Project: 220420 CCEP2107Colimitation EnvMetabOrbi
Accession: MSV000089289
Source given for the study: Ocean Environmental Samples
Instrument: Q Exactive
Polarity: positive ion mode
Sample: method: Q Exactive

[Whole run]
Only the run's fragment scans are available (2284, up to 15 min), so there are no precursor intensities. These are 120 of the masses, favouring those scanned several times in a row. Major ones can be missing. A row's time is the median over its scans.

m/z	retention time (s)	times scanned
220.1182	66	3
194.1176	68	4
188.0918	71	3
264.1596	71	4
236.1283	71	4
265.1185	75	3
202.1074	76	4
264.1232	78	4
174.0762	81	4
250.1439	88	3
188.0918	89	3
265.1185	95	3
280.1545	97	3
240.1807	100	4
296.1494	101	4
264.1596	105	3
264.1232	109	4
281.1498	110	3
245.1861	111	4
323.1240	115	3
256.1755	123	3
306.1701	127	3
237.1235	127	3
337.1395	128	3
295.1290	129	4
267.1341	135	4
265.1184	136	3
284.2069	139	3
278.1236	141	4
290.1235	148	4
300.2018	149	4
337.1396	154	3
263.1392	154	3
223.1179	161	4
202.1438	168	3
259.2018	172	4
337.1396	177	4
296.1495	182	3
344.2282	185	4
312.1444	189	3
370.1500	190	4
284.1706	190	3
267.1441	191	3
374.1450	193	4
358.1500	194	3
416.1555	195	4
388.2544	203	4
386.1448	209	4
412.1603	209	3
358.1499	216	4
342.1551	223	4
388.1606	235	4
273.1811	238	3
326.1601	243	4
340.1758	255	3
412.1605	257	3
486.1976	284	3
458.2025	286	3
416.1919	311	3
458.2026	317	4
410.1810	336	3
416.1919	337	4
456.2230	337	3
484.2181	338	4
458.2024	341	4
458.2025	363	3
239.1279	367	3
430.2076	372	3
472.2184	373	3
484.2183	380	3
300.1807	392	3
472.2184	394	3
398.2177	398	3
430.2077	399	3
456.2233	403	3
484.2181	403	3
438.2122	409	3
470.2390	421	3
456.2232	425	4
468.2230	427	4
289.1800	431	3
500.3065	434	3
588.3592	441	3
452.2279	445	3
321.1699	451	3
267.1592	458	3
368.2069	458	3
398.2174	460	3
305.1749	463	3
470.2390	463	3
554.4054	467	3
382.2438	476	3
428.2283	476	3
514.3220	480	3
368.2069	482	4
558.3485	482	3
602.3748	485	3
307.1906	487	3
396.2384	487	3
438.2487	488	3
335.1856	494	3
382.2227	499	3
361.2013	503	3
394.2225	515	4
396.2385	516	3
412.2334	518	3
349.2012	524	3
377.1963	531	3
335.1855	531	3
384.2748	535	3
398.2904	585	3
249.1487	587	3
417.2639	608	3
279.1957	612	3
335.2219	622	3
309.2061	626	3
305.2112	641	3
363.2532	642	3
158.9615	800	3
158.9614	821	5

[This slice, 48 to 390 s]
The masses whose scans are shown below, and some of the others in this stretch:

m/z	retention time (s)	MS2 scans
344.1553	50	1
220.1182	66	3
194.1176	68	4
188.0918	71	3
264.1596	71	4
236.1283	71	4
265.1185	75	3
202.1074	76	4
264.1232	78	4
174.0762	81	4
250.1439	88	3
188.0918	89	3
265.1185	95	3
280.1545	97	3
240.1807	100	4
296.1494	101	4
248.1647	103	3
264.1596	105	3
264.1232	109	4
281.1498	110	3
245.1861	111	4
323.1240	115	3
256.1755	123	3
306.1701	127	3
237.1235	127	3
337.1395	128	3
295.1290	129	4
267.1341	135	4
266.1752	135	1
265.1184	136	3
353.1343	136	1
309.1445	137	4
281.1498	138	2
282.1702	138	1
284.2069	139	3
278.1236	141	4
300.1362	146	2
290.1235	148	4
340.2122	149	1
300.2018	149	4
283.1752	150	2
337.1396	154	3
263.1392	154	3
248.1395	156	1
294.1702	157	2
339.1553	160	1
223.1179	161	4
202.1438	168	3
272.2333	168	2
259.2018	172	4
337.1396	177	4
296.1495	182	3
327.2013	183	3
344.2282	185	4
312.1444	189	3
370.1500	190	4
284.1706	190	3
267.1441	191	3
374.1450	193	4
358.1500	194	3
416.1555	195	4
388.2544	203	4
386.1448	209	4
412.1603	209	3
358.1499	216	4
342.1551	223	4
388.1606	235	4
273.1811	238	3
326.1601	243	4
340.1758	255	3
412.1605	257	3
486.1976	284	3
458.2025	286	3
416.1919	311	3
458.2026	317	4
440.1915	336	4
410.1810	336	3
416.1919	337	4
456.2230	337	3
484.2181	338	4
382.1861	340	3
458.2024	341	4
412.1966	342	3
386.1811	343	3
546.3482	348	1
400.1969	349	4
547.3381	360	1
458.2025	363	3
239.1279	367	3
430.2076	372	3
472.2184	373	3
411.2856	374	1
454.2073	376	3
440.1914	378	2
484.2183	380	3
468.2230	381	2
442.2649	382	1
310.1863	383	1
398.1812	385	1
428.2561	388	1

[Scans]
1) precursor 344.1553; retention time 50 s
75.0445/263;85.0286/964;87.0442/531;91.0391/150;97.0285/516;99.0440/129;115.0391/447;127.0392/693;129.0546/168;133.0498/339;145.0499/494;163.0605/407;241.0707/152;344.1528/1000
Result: Low-mass fragments fit 163.0605 C6H11O5+, 133.0498 C5H9O4+, 129.0546 C6H9O3+, 127.0392 C6H7O3+, 115.0391 C5H7O3+, 99.0440 C5H7O2+, 97.0285 C5H5O2+, 91.0391 C3H7O3+, 87.0442 C4H7O2+, 85.0286 C4H5O2+, 75.0445 C3H7O2+. Possible markers: 163.0605 (hexose oxonium). Formula: undetermined. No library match.

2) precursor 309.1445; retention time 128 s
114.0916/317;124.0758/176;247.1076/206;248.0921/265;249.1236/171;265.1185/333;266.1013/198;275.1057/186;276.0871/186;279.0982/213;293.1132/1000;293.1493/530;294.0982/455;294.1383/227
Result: Ion formula probably C15H21N2O5+.
Peak assignments:
  m/z 293.1132 C14H17N2O5+ (loss of CH4)
  m/z 279.0982 C13H15N2O5+ (loss of C2H6)
  m/z 265.1185 C13H17N2O4+ (loss of C2H4O)
  m/z 249.1236 C13H17N2O3+ (loss of C2H4O2)
  m/z 248.0921 C13H14NO4+ (loss of C2H7NO)
  m/z 247.1076 C13H15N2O3+ (loss of C2H6O2)
  m/z 124.0758 C7H10NO+
  m/z 114.0916 C6H12NO+

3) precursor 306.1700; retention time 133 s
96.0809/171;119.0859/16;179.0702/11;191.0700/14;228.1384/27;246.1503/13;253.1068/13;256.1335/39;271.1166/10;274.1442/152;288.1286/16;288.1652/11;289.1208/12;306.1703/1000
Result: Tentatively COC1CC=C2CCN3CCCC4(O)COC(=O)C=C4C23C1 or a related isomer (C17H23NO4, [M+H]+).
Ranked candidates for C17H23NO4 [M+H]+:
  19% COC1CC=C2CCN3CCCC4(O)COC(=O)C=C4C23C1
  81% something else
Peak assignments:
  m/z 306.1703 C17H24NO4+ precursor
  m/z 274.1442 C16H20NO3+ (loss of CH4O)
  m/z 256.1335 C16H18NO2+
  m/z 228.1384 C15H18NO+ (loss of C2H6O3)
  m/z 191.0700 C11H11O3+
  m/z 179.0702 C10H11O3+
  m/z 119.0859 C9H11+
  m/z 96.0809 C6H10N+

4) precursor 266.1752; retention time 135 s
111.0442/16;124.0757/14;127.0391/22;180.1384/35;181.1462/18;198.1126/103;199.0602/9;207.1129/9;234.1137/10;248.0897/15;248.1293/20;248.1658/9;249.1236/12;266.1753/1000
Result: Ion formula probably C15H24NO3+.
Peak assignments:
  m/z 266.1753 C15H24NO3+ precursor
  m/z 248.1658 C15H22NO2+ (loss of H2O)
  m/z 198.1126 C10H16NO3+ (loss of C5H8)
  m/z 180.1384 C11H18NO+ (loss of C4H6O2)
  m/z 127.0391 C6H7O3+
  m/z 124.0757 C7H10NO+
  m/z 111.0442 C6H7O2+

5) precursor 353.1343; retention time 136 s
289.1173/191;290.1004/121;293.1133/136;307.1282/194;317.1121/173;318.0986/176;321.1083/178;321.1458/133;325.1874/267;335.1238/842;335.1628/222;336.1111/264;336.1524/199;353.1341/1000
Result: Ion formula probably C16H21N2O7+.
Peak assignments:
  m/z 353.1341 C16H21N2O7+ precursor
  m/z 335.1238 C16H19N2O6+ (loss of H2O)
  m/z 321.1083 C15H17N2O6+ (loss of CH4O)
  m/z 318.0986 C16H16NO6+ (loss of H2O + NH3)
  m/z 307.1282 C15H19N2O5+ (loss of CH2O2)
  m/z 293.1133 C14H17N2O5+ (loss of C2H4O2)

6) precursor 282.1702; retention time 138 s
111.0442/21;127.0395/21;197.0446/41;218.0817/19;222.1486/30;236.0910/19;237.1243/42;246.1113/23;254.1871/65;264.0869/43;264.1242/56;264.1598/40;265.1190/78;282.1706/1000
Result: Ion C15H24NO4+, likely [M+H]+ of C15H23NO4; structure open.

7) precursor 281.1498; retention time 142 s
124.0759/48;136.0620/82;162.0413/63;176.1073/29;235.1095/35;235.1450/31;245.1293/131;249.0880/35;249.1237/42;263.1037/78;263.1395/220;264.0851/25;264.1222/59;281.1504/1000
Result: Ion formula probably C14H21N2O4+.
Peak assignments:
  m/z 281.1504 C14H21N2O4+ precursor
  m/z 263.1395 C14H19N2O3+ (loss of H2O)
  m/z 249.1237 C13H17N2O3+ (loss of CH4O)
  m/z 245.1293 C14H17N2O2+ (loss of 2 H2O)
  m/z 235.1450 C13H19N2O2+ (loss of CH2O2)
  m/z 176.1073 C11H14NO+
  m/z 124.0759 C7H10NO+

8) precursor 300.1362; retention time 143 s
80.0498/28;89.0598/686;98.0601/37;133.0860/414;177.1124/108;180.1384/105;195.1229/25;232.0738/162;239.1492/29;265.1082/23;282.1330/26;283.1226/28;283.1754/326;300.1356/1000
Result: Neutral losses: C5H8 to 232.0738. Low-mass fragments fit 133.0860 C6H13O3+, 98.0601 C5H8NO+, 89.0598 C4H9O2+. Possible markers: 133.0860 (polyethylene glycol unit), 89.0598 (polyethylene glycol unit). Formula: undetermined. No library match.

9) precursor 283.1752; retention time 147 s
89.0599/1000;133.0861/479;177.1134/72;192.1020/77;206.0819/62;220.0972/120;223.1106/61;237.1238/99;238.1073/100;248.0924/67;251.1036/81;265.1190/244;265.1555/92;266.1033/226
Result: Low-mass fragments fit 133.0861 C6H13O3+, 89.0599 C4H9O2+. Possible markers: 133.0861 (polyethylene glycol unit), 89.0599 (polyethylene glycol unit). Formula: undetermined. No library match.

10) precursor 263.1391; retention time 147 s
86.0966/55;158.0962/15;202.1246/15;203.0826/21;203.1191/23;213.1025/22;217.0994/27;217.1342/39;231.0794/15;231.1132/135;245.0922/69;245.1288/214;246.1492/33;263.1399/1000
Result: Ion formula probably C14H19N2O3+.
Peak assignments:
  m/z 263.1399 C14H19N2O3+ precursor
  m/z 245.1288 C14H17N2O2+ (loss of H2O)
  m/z 231.1132 C13H15N2O2+ (loss of CH4O)
  m/z 217.1342 C13H17N2O+ (loss of CH2O2)
  m/z 213.1025 C13H13N2O+
  m/z 203.1191 C12H15N2O+ (loss of C2H4O2)
  m/z 203.0826 C11H11N2O2+ (loss of C3H8O)
  m/z 158.0962 C11H12N+
  m/z 86.0966 C5H12N+

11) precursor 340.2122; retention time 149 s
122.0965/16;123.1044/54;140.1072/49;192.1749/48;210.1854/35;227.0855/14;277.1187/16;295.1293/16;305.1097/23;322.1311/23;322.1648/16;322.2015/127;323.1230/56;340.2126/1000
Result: Ion formula probably C18H30NO5+.
Peak assignments:
  m/z 340.2126 C18H30NO5+ precursor
  m/z 322.2015 C18H28NO4+ (loss of H2O)
  m/z 210.1854 C13H24NO+
  m/z 192.1749 C13H22N+
  m/z 140.1072 C8H14NO+
  m/z 122.0965 C8H12N+

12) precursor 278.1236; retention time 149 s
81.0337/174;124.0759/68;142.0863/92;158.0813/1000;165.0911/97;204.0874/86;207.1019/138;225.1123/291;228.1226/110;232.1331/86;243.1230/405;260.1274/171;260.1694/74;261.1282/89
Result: Ion C11H20NO7+, likely [M+H]+ of C11H19NO7; structure open. Likely class: Carboxylic acids and derivatives. This scan alone may not settle the call.
Peak assignments:
  m/z 204.0874 C8H14NO5+ (loss of C3H6O2)
  m/z 165.0911 C10H13O2+
  m/z 158.0813 C7H12NO3+
  m/z 142.0863 C7H12NO2+
  m/z 124.0759 C7H10NO+
  m/z 81.0337 C5H5O+

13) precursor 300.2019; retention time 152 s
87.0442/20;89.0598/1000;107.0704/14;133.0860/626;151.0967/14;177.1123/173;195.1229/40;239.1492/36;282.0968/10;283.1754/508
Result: Hexaethylene glycol, OCCOCCOCCOCCOCCOCCO; C12H26O7, [M+NH4]+. No standard was run. Likely class: Organooxygen compounds.
Ranked candidates for C12H26O7 [M+NH4]+:
  95% Hexaethylene glycol, OCCOCCOCCOCCOCCOCCO
  5% something else
Peak assignments:
  m/z 283.1754 C12H27O7+ (loss of NH3)
  m/z 133.0860 C6H13O3+ (*CCOCCOCCO)
  m/z 89.0598 C4H9O2+ (*CCOCCO)

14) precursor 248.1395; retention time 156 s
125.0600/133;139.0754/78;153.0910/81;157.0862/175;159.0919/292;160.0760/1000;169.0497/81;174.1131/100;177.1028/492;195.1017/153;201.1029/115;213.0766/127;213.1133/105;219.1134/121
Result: Tentatively 3-amino-N-[2-(5-hydroxy-1H-indol-3-yl)ethyl]propanamide, NCCC(=O)NCCc1c[nH]c2ccc(O)cc12 or a related isomer (C13H17N3O2, [M+H]+).
Ranked candidates for C13H17N3O2 [M+H]+:
  33% 3-amino-N-[2-(5-hydroxy-1H-indol-3-yl)ethyl]propanamide, NCCC(=O)NCCc1c[nH]c2ccc(O)cc12
  67% something else
Peak assignments:
  m/z 219.1134 C12H15N2O2+ (loss of CH3N)
  m/z 201.1029 C12H13N2O+ (loss of CH5NO)
  m/z 177.1028 C10H13N2O+ (loss of C3H5NO)
  m/z 160.0760 C10H10NO+ (loss of C3H8N2O)
  m/z 159.0919 C10H11N2+ (loss of C3H7NO2)
  m/z 153.0910 C9H13O2+ (loss of C4H5N3)
  m/z 139.0754 C8H11O2+
  m/z 125.0600 C7H9O2+

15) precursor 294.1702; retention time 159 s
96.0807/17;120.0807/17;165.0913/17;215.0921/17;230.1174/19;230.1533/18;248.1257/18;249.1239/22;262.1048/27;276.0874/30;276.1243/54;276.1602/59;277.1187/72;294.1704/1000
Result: Ion formula probably C16H24NO4+.
Peak assignments:
  m/z 294.1704 C16H24NO4+ precursor
  m/z 276.1602 C16H22NO3+ (loss of H2O)
  m/z 230.1533 C15H20NO+ (loss of CH2O2 + H2O)
  m/z 230.1174 C14H16NO2+
  m/z 165.0913 C10H13O2+
  m/z 120.0807 C8H10N+
  m/z 96.0807 C6H10N+

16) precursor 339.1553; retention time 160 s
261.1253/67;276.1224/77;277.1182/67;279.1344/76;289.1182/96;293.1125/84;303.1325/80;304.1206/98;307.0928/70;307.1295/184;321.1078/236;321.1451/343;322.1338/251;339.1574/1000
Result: Ion formula probably C16H23N2O6+.
Ranked candidates for C16H22N2O6 [M+H]+:
  11% Pyriferine b, C=C1CCC(OC)C(=O)C1=C(O)C1(C)NC(=O)CCC(N)C(=O)O1
  89% something else
Peak assignments:
  m/z 339.1574 C16H23N2O6+ precursor
  m/z 321.1451 C16H21N2O5+ (loss of H2O)
  m/z 307.1295 C15H19N2O5+ (loss of CH4O)
  m/z 289.1182 C15H17N2O4+
  m/z 279.1344 C14H19N2O4+ (loss of C2H4O2)
  m/z 277.1182 C14H17N2O4+ (loss of C2H6O2)
  m/z 276.1224 C15H18NO4+ (loss of CH5NO2)

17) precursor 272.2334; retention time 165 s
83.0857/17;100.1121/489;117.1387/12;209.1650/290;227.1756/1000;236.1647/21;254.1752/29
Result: Neutral losses: C2H7N to 227.1756. Tentative formulas, best first: C14H30N3O2+, score 0.80. If right, neutral C14H29N3O2, [M+H]+. Assuming C14H30N3O2+: assigned ions: 227.1756 C12H23N2O2+, 209.1650 C12H21N2O+, 100.1121 C6H14N+. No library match.

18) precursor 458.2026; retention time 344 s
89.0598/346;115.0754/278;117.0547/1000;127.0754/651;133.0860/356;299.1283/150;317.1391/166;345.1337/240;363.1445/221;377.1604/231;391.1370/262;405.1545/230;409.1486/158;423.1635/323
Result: Ion C21H32NO10+, likely [M+NH4]+ of C21H28O10; structure open.
Peak assignments:
  m/z 409.1486 C20H25O9+
  m/z 405.1545 C21H25O8+ (loss of 2 H2O + NH3)
  m/z 377.1604 C20H25O7+
  m/z 363.1445 C19H23O7+
  m/z 345.1337 C19H21O6+
  m/z 317.1391 C18H21O5+
  m/z 299.1283 C18H19O4+
  m/z 133.0860 C6H13O3+
  m/z 127.0754 C7H11O2+
  m/z 117.0547 C5H9O3+
  m/z 115.0754 C6H11O2+
  m/z 89.0598 C4H9O2+

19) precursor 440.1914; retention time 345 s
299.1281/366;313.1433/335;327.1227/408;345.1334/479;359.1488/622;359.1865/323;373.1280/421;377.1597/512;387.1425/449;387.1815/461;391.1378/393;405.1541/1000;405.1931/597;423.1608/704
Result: Ion C21H30NO9+, likely [M+NH4]+ of C21H26O9; structure open.
Peak assignments:
  m/z 405.1541 C21H25O8+ (loss of H2O + NH3)
  m/z 377.1597 C20H25O7+ (loss of CH5NO2)
  m/z 373.1280 C20H21O7+
  m/z 359.1488 C20H23O6+
  m/z 345.1334 C19H21O6+
  m/z 327.1227 C19H19O5+
  m/z 313.1433 C19H21O4+
  m/z 299.1281 C18H19O4+

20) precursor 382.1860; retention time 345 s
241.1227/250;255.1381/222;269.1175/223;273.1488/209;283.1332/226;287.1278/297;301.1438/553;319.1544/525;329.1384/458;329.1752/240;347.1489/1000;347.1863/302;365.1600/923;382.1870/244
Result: Ion C19H28NO7+, likely [M+NH4]+ of C19H24O7; structure open.
Peak assignments:
  m/z 382.1870 C19H28NO7+ precursor
  m/z 365.1600 C19H25O7+ (loss of NH3)
  m/z 347.1489 C19H23O6+ (loss of H2O + NH3)
  m/z 329.1384 C19H21O5+ (loss of 2 H2O + NH3)
  m/z 319.1544 C18H23O5+ (loss of CH5NO2)
  m/z 301.1438 C18H21O4+
  m/z 287.1278 C17H19O4+
  m/z 283.1332 C18H19O3+
  m/z 273.1488 C17H21O3+
  m/z 269.1175 C17H17O3+
  m/z 255.1381 C17H19O2+
  m/z 241.1227 C16H17O2+

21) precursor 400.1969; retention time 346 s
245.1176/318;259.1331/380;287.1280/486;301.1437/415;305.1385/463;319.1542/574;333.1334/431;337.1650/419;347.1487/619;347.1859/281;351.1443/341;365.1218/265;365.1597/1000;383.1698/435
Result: Ion C19H30NO8+, likely [M+NH4]+ of C19H26O8; structure open.
Peak assignments:
  m/z 383.1698 C19H27O8+ (loss of NH3)
  m/z 365.1597 C19H25O7+ (loss of H2O + NH3)
  m/z 351.1443 C18H23O7+
  m/z 347.1487 C19H23O6+ (loss of 2 H2O + NH3)
  m/z 337.1650 C18H25O6+ (loss of CH5NO2)
  m/z 333.1334 C18H21O6+
  m/z 319.1542 C18H23O5+
  m/z 305.1385 C17H21O5+
  m/z 301.1437 C18H21O4+
  m/z 287.1280 C17H19O4+
  m/z 259.1331 C16H19O3+

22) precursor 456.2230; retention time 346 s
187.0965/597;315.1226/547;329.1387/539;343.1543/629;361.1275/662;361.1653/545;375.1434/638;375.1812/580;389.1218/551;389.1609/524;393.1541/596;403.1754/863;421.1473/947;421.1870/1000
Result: Ion C22H34NO9+, likely [M+NH4]+ of C22H30O9; structure open.
Peak assignments:
  m/z 421.1870 C22H29O8+ (loss of H2O + NH3)
  m/z 403.1754 C22H27O7+ (loss of 2 H2O + NH3)
  m/z 393.1541 C20H25O8+
  m/z 389.1609 C21H25O7+
  m/z 375.1812 C21H27O6+
  m/z 375.1434 C20H23O7+
  m/z 361.1653 C20H25O6+
  m/z 361.1275 C19H21O7+
  m/z 343.1543 C20H23O5+
  m/z 329.1387 C19H21O5+
  m/z 187.0965 C9H15O4+

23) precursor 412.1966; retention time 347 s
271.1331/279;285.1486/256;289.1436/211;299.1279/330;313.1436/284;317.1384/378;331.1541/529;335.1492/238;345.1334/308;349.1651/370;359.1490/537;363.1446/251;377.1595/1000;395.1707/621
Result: Ion C20H30NO8+, likely [M+NH4]+ of C20H26O8; structure open.
Peak assignments:
  m/z 395.1707 C20H27O8+ (loss of NH3)
  m/z 377.1595 C20H25O7+ (loss of H2O + NH3)
  m/z 363.1446 C19H23O7+
  m/z 359.1490 C20H23O6+ (loss of 2 H2O + NH3)
  m/z 349.1651 C19H25O6+ (loss of CH5NO2)
  m/z 345.1334 C19H21O6+
  m/z 335.1492 C18H23O6+ (loss of C2H7NO2)
  m/z 331.1541 C19H23O5+
  m/z 317.1384 C18H21O5+
  m/z 313.1436 C19H21O4+
  m/z 299.1279 C18H19O4+
  m/z 289.1436 C17H21O4+
  m/z 285.1486 C18H21O3+
  m/z 271.1331 C17H19O3+

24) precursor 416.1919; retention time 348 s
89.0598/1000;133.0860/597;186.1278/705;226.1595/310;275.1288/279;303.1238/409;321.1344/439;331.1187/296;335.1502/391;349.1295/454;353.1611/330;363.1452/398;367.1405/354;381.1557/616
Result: Composition C19H30NO9+; not identified further.
Peak assignments:
  m/z 381.1557 C19H25O8+ (loss of H2O + NH3)
  m/z 363.1452 C19H23O7+ (loss of 2 H2O + NH3)
  m/z 353.1611 C18H25O7+ (loss of CH5NO2)
  m/z 349.1295 C18H21O7+
  m/z 335.1502 C18H23O6+
  m/z 331.1187 C18H19O6+
  m/z 321.1344 C17H21O6+
  m/z 303.1238 C17H19O5+
  m/z 275.1288 C16H19O4+
  m/z 226.1595 C16H20N+
  m/z 186.1278 C13H16N+
  m/z 133.0860 C6H13O3+
  m/z 89.0598 C4H9O2+

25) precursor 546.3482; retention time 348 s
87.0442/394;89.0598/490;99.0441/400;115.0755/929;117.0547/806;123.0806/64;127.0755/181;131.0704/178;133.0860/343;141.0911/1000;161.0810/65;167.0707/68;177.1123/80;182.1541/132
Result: Ion C24H52NO12+, likely [M+NH4]+ of C24H48O12; structure open. This scan alone may not settle the call.
Peak assignments:
  m/z 182.1541 C11H20NO+
  m/z 177.1123 C8H17O4+
  m/z 167.0707 C9H11O3+
  m/z 161.0810 C7H13O4+
  m/z 141.0911 C8H13O2+
  m/z 133.0860 C6H13O3+
  m/z 131.0704 C6H11O3+
  m/z 127.0755 C7H11O2+
  m/z 123.0806 C8H11O+
  m/z 117.0547 C5H9O3+
  m/z 115.0755 C6H11O2+
  m/z 99.0441 C5H7O2+
  m/z 89.0598 C4H9O2+
  m/z 87.0442 C4H7O2+

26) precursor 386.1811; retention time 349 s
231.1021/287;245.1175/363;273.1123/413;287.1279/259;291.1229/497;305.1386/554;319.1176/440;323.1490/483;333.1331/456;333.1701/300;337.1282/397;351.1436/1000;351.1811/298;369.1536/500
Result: Ion C18H28NO8+, likely [M+NH4]+ of C18H24O8; structure open.
Peak assignments:
  m/z 351.1436 C18H23O7+ (loss of H2O + NH3)
  m/z 337.1282 C17H21O7+
  m/z 333.1331 C18H21O6+ (loss of 2 H2O + NH3)
  m/z 323.1490 C17H23O6+ (loss of CH5NO2)
  m/z 319.1176 C17H19O6+
  m/z 305.1386 C17H21O5+
  m/z 291.1229 C16H19O5+
  m/z 287.1279 C17H19O4+
  m/z 273.1123 C16H17O4+
  m/z 245.1175 C15H17O3+

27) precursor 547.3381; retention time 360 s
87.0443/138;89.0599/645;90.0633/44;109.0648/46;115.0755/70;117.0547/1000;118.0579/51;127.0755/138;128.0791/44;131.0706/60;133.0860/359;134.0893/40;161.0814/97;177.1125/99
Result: Low-mass fragments fit 161.0814 C7H13O4+, 133.0860 C6H13O3+, 131.0706 C6H11O3+, 127.0755 C7H11O2+, 117.0547 C5H9O3+, 115.0755 C6H11O2+, 89.0599 C4H9O2+, 87.0443 C4H7O2+. Possible markers: 133.0860 (polyethylene glycol unit), 89.0599 (polyethylene glycol unit). Formula: undetermined. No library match.

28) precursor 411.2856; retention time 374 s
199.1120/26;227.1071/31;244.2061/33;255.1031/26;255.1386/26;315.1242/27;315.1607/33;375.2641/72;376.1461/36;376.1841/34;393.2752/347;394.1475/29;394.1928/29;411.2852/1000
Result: Ion formula probably C22H39N2O5+.
Peak assignments:
  m/z 411.2852 C22H39N2O5+ precursor
  m/z 393.2752 C22H37N2O4+ (loss of H2O)
  m/z 375.2641 C22H35N2O3+ (loss of 2 H2O)
  m/z 244.2061 C17H26N+
  m/z 199.1120 C14H15O+

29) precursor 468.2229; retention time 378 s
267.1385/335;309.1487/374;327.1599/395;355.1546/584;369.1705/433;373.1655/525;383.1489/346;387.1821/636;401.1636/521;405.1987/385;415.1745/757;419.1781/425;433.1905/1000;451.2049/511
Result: Composition C23H34NO9+; not identified further.
Peak assignments:
  m/z 415.1745 C23H27O7+ (loss of 2 H2O + NH3)
  m/z 405.1987 C18H31NO9+•
  m/z 383.1489 C22H23O6+
  m/z 373.1655 C21H25O6+
  m/z 369.1705 C22H25O5+
  m/z 355.1546 C21H23O5+
  m/z 327.1599 C20H23O4+
  m/z 309.1487 C20H21O3+

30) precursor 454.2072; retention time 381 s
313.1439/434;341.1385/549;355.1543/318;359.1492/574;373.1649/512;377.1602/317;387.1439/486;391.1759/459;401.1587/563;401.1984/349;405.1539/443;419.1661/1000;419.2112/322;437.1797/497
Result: Ion C22H32NO9+, likely [M+NH4]+ of C22H28O9; structure open.
Peak assignments:
  m/z 437.1797 C22H29O9+ (loss of NH3)
  m/z 405.1539 C21H25O8+
  m/z 401.1587 C22H25O7+ (loss of 2 H2O + NH3)
  m/z 391.1759 C21H27O7+ (loss of CH5NO2)
  m/z 387.1439 C21H23O7+
  m/z 377.1602 C20H25O7+ (loss of C2H7NO2)
  m/z 373.1649 C21H25O6+
  m/z 359.1492 C20H23O6+
  m/z 355.1543 C21H23O5+
  m/z 341.1385 C20H21O5+
  m/z 313.1439 C19H21O4+

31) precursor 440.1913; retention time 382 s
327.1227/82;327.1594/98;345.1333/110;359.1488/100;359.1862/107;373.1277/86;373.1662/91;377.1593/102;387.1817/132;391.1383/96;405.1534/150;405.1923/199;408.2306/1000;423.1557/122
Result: Ion C21H30NO9+, likely [M+NH4]+ of C21H26O9; structure open. Much of the strong signal is not assigned to this ion.

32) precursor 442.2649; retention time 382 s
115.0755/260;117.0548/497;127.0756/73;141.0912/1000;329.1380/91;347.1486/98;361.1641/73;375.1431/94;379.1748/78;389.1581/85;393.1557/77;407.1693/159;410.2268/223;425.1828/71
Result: Ion C19H40NO10+, likely [M+NH4]+ of C19H36O10; structure open. Likely class: Carboxylic acids and derivatives.
Peak assignments:
  m/z 141.0912 C8H13O2+
  m/z 127.0756 C7H11O2+
  m/z 117.0548 C5H9O3+
  m/z 115.0755 C6H11O2+

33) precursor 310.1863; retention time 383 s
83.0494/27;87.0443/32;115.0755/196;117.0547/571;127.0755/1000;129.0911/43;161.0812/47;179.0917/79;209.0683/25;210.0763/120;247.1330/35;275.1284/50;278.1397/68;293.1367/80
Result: Low-mass fragments fit 117.0547 C5H9O3+, 115.0755 C6H11O2+. Tentative formulas, best first: C13H28NO7+, score 0.47. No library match.

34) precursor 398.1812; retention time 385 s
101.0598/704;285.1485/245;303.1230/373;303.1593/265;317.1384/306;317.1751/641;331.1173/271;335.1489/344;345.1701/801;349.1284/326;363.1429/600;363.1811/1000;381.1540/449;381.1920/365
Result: Ion C19H28NO8+, likely [M+NH4]+ of C19H24O8; structure open.
Peak assignments:
  m/z 381.1540 C19H25O8+ (loss of NH3)
  m/z 349.1284 C18H21O7+
  m/z 335.1489 C18H23O6+ (loss of CH5NO2)
  m/z 331.1173 C18H19O6+
  m/z 317.1384 C18H21O5+
  m/z 303.1593 C18H23O4+ (loss of CH5NO4)
  m/z 303.1230 C17H19O5+
  m/z 285.1485 C18H21O3+
  m/z 101.0598 C5H9O2+

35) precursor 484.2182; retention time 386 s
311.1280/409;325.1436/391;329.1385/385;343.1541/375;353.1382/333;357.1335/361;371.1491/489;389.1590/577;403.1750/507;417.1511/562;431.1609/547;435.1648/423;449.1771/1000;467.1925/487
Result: Composition C23H34NO10+; not identified further.
Peak assignments:
  m/z 467.1925 C23H31O10+ (loss of NH3)
  m/z 435.1648 C22H27O9+
  m/z 403.1750 C22H27O7+
  m/z 389.1590 C21H25O7+
  m/z 371.1491 C21H23O6+
  m/z 357.1335 C20H21O6+
  m/z 353.1382 C21H21O5+
  m/z 343.1541 C20H23O5+
  m/z 325.1436 C20H21O4+

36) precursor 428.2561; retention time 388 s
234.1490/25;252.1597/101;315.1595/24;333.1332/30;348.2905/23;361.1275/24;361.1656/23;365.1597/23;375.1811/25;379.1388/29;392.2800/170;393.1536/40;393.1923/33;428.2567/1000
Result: Neutral losses: HCl to 392.2800, HPO3 to 348.2905. Formula: undetermined. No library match.

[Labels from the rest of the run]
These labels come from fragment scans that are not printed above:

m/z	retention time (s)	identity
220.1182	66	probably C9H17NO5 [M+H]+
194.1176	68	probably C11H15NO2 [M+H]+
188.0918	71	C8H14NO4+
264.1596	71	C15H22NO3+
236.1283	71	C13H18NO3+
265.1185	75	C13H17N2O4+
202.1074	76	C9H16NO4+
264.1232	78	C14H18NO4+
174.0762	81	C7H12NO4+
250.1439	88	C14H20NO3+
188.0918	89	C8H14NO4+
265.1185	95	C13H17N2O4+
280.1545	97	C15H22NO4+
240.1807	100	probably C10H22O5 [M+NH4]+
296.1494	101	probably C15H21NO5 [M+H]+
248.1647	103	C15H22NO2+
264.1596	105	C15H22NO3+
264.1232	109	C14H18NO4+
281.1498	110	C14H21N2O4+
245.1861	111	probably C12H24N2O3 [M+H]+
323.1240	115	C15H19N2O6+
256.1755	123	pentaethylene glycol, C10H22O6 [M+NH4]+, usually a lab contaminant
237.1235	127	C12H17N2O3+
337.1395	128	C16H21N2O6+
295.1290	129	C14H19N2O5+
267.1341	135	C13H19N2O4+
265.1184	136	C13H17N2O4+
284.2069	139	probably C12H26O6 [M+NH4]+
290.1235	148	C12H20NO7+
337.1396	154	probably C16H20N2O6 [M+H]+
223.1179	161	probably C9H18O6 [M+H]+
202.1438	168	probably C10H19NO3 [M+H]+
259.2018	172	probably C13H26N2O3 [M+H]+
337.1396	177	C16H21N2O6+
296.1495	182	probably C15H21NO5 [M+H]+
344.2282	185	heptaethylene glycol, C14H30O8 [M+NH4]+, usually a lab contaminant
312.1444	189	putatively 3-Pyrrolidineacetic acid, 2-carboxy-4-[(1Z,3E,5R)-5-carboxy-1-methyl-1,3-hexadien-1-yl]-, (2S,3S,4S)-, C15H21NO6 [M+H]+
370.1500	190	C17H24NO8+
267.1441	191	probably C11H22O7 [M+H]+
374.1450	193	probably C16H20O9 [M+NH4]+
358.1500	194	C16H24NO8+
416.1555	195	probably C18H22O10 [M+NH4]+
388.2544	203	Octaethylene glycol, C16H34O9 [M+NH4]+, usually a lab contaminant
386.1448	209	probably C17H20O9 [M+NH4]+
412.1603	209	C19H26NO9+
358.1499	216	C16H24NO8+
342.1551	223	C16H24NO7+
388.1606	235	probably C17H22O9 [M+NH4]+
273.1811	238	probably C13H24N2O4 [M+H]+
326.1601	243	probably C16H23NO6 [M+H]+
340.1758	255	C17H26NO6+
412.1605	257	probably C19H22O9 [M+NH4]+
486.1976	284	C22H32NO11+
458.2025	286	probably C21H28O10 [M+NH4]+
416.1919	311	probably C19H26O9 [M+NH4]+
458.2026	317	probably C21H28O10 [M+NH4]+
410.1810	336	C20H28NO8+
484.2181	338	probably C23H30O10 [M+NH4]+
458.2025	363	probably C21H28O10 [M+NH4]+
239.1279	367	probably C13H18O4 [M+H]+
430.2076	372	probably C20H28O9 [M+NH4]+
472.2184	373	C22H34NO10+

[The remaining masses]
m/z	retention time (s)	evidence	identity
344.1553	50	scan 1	unlabelled
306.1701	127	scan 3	tentatively COC1CC=C2CCN3CCCC4(O)COC(=O)C=C4C23C1 or an isomer, C17H23NO4 [M+H]+
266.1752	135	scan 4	tentatively C15H24NO3+
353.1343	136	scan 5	tentatively C16H21N2O7+
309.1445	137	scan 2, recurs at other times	tentatively C15H21N2O5+ (perhaps background, or a peak's tail)
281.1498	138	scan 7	tentatively C14H21N2O4+
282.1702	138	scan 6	probably C15H23NO4 [M+H]+
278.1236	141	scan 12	probably C11H19NO7 [M+H]+
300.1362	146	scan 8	unlabelled
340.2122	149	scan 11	tentatively C18H30NO5+
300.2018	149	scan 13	Hexaethylene glycol, C12H26O7 [M+NH4]+, usually a lab contaminant
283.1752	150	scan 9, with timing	probably [M+H]+ of the molecule that gives 300.2018 (Hexaethylene glycol), usually a lab contaminant
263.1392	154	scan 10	tentatively C14H19N2O3+
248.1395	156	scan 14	tentatively 3-amino-N-[2-(5-hydroxy-1H-indol-3-yl)ethyl]propanamide or an isomer, C13H17N3O2 [M+H]+
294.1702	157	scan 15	tentatively C16H24NO4+
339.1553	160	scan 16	tentatively C16H23N2O6+
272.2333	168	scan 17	unlabelled
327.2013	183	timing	probably [M+H]+ of the molecule that gives 344.2282 (heptaethylene glycol), usually a lab contaminant
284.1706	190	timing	probably [M+NH4]+ of the molecule that gives 267.1441 (C11H22O7)
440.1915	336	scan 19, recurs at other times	probably C21H26O9 [M+NH4]+ (perhaps background, or a peak's tail)
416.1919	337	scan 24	C19H30NO9+
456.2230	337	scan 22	probably C22H30O9 [M+NH4]+
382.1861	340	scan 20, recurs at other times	probably C19H24O7 [M+NH4]+ (perhaps background, or a peak's tail)
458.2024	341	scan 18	probably C21H28O10 [M+NH4]+
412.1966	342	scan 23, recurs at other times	probably C20H26O8 [M+NH4]+ (perhaps background, or a peak's tail)
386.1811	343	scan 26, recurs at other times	probably C18H24O8 [M+NH4]+ (perhaps background, or a peak's tail)
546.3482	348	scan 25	probably C24H48O12 [M+NH4]+
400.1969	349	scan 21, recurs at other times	probably C19H26O8 [M+NH4]+ (perhaps background, or a peak's tail)
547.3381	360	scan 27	unlabelled
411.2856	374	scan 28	tentatively C22H39N2O5+
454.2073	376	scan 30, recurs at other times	probably C22H28O9 [M+NH4]+ (perhaps background, or a peak's tail)
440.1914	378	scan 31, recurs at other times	probably C21H26O9 [M+NH4]+ (the spectrum may be mixed) (perhaps background, or a peak's tail)
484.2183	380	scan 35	C23H34NO10+
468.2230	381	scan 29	C23H34NO9+
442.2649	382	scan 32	probably C19H36O10 [M+NH4]+
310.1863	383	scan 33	unlabelled
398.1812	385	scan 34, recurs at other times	probably C19H24O8 [M+NH4]+ (perhaps background, or a peak's tail)
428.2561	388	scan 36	unlabelled

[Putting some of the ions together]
- At 149 s, 2 masses probably come from one molecule, Hexaethylene glycol (C12H26O7), usually a lab contaminant: 300.2018 [M+NH4]+ and 283.1752 [M+H]+.
- At 185 s, 2 masses probably come from one molecule, heptaethylene glycol (C14H30O8), usually a lab contaminant: 344.2282 [M+NH4]+ and 327.2013 [M+H]+.
- At 191 s, 2 masses probably come from one molecule, C11H22O7: 267.1441 [M+H]+ and 284.1706 [M+NH4]+.